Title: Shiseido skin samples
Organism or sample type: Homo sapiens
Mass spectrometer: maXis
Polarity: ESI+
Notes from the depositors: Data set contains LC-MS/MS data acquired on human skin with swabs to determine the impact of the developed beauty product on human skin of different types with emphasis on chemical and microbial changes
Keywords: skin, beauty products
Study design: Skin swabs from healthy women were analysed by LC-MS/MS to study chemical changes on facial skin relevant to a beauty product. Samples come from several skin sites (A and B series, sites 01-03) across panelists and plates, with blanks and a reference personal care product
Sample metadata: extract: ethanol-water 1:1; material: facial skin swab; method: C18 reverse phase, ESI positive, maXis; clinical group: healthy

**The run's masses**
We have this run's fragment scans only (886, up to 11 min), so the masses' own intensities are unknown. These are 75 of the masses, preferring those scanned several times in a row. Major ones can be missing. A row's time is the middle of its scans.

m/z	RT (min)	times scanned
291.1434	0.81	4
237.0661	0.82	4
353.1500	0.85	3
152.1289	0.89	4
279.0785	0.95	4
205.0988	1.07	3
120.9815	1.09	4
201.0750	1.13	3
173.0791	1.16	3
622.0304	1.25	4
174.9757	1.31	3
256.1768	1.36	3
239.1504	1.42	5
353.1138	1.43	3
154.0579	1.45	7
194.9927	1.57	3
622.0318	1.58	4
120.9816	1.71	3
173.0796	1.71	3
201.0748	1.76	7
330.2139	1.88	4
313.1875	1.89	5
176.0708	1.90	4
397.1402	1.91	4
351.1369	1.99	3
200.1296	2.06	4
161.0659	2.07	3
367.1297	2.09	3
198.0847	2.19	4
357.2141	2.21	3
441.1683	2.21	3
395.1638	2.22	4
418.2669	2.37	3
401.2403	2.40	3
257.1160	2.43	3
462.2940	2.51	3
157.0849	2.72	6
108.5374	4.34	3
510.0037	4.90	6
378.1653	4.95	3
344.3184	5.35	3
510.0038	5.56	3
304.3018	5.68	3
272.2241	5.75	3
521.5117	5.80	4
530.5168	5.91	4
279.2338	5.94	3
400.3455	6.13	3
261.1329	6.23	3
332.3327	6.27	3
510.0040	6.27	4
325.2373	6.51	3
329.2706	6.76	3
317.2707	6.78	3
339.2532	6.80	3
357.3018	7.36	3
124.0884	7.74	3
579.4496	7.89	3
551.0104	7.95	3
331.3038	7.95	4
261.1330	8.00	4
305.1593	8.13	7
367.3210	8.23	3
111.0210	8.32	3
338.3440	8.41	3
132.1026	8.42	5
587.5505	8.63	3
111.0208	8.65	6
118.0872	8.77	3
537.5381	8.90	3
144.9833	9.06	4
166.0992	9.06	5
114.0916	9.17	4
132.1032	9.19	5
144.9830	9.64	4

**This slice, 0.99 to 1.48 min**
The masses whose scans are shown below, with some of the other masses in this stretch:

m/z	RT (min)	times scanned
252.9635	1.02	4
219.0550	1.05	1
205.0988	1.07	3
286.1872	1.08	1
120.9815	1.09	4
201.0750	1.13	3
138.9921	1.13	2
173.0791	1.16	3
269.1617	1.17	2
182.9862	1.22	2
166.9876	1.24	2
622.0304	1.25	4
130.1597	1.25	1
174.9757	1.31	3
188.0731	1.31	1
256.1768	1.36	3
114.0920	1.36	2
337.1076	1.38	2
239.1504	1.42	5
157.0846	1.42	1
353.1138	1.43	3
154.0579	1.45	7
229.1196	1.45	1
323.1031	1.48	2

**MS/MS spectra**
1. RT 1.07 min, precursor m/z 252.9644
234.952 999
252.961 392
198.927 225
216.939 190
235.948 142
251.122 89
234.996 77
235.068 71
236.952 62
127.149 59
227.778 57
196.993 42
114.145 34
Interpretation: Reads as inorganic or metal-containing ion. Estimated probability 0.80.

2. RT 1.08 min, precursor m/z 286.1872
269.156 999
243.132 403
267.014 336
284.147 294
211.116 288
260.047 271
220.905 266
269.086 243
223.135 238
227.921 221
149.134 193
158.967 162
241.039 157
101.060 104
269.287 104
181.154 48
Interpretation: Best ion formula, uncertain: C11H28NO7+. A better scan would help confirm this. Much of the strong signal is not assigned to this ion.

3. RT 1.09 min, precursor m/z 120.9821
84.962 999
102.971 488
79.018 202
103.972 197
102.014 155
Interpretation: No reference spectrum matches. No formula scored well. Mass differences fit H2O to 102.971, 2 H2O to 84.962.

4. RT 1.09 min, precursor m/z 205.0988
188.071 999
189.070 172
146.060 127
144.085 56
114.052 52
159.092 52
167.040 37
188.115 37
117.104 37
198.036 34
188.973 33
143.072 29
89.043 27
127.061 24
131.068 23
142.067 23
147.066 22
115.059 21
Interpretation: Likely Tryptophan, NC(Cc1c[nH]c2ccccc12)C(=O)O (C11H12N2O2, [M+H]+). A better scan would help confirm this. Estimated probability 0.71.
Peak formulas, by exact mass: 146.060: C9H8NO+ loss of C2H5NO | 159.092: C10H11N2+ tryptophan immonium | 188.071: C11H10NO2+ loss of NH3
Possible structures for C11H12N2O2 [M+H]+ (probability): Tryptophan, NC(Cc1c[nH]c2ccccc12)C(=O)O: 71% | other: 29%

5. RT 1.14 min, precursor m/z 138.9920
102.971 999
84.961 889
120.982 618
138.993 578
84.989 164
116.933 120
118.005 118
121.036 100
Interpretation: Likely calcium adduct ion: CaCH7O5+. Estimated probability 0.79.

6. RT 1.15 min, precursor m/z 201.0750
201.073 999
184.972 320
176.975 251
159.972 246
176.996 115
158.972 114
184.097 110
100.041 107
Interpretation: Reads as inorganic or metal-containing ion. A better scan would help confirm this. Estimated probability 0.78.

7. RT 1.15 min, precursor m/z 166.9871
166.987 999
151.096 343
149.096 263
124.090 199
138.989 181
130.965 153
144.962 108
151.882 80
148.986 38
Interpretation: Reads as inorganic or metal-containing ion. A better scan would help confirm this. Estimated probability 0.51.

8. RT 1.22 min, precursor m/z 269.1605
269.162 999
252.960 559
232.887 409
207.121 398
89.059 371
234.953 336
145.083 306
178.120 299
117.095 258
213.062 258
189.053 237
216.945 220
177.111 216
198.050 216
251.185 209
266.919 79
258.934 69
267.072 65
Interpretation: Best ion formula, uncertain: C11H25O7+. A better scan would help confirm this. Much of the strong signal is not assigned to this ion.

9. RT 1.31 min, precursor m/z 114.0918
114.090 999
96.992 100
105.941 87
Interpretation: Composition C6H12NO+; not identified further. A better scan would help confirm this.

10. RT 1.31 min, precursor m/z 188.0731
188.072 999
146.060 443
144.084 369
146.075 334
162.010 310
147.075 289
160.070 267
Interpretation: Composition C11H10NO2+; not identified further. A better scan would help confirm this.

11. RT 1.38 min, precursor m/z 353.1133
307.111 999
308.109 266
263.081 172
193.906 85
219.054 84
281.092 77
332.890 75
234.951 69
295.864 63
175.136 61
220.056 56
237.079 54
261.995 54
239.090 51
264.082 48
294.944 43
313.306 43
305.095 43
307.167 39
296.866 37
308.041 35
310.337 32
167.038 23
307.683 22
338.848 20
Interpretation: Best ion formula, uncertain: C19H17N2O5+. A better scan would help confirm this. Estimated probability 0.74.
Peak formulas, by exact mass: 263.081: C16H11N2O2+ loss of C3H6O3 | 281.092: C16H13N2O3+ loss of C3H4O2 | 305.095: C18H13N2O3+ loss of CH4O2 | 307.111: C18H15N2O3+ loss of CH2O2

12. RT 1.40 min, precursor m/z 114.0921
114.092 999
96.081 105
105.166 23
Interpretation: Best ion formula, uncertain: C6H12NO+. A better scan would help confirm this. Estimated probability 0.78.
Peak formulas, by exact mass: 96.081: C6H10N+ loss of H2O | 114.092: precursor

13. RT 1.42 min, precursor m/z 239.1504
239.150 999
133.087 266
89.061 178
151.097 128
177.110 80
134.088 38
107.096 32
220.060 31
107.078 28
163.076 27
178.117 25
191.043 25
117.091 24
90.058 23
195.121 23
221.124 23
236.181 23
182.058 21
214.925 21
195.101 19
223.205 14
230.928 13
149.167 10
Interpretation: Likely pentaethylene glycol, OCCOCCOCCOCCOCCO (C10H22O6, [M+H]+). A better scan would help confirm this. Estimated probability 0.83.
Peak formulas, by exact mass: 89.061: C4H9O2+ (*CCOCCO) | 117.091: C6H13O2+ | 133.087: C6H13O3+ (*CCOCCOCCO) | 151.097: C6H15O4+ (*OCCOCCOCCO) | 195.121: C8H19O5+ loss of C2H4O | 239.150: precursor
Possible structures for C10H22O6 [M+H]+ (probability): pentaethylene glycol, OCCOCCOCCOCCOCCO: 83% | other: 17%

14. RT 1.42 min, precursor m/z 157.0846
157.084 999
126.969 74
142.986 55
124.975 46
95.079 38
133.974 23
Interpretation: Best ion formula, uncertain: C6H14NaO3+. A better scan would help confirm this.

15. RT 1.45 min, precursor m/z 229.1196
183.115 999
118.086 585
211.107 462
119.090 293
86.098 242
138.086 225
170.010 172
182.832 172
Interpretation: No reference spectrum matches. No formula scored well. Mass differences fit CH2O2 to 183.115. By mass alone: 118.086 C5H12NO2+, 86.098 C5H12N+.

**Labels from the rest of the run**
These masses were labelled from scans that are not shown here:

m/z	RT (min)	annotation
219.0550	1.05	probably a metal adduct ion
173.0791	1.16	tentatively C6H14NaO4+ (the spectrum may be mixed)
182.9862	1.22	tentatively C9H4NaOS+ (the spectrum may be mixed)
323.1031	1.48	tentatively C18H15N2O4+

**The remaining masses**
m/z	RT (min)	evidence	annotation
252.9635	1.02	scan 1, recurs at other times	probably an inorganic or metal-containing ion (perhaps background, or a peak's tail)
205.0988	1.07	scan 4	likely Tryptophan, C11H12N2O2 [M+H]+
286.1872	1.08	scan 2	tentatively C11H28NO7+ (the spectrum may be mixed)
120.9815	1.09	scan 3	unlabelled
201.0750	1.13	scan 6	probably an inorganic or metal-containing ion
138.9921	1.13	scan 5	probably a calcium adduct ion
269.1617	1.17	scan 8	tentatively C11H25O7+ (the spectrum may be mixed)
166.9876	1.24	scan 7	probably an inorganic or metal-containing ion
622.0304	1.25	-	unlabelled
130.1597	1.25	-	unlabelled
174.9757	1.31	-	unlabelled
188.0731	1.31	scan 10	probably C11H10NO2+
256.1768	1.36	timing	probably [M+NH4]+ of the molecule that gives 239.1504 (likely pentaethylene glycol), usually a lab contaminant
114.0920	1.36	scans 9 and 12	probably C6H12NO+
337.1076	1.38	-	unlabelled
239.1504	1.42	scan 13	likely pentaethylene glycol, C10H22O6 [M+H]+, usually a lab contaminant
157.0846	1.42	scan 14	tentatively C6H14NaO3+
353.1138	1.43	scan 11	tentatively C19H17N2O5+
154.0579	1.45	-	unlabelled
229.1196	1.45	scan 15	unlabelled

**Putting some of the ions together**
- At 1.42 min, 2 masses probably come from one molecule, likely pentaethylene glycol (C10H22O6), usually a lab contaminant: 239.1504 [M+H]+ and 256.1768 [M+NH4]+.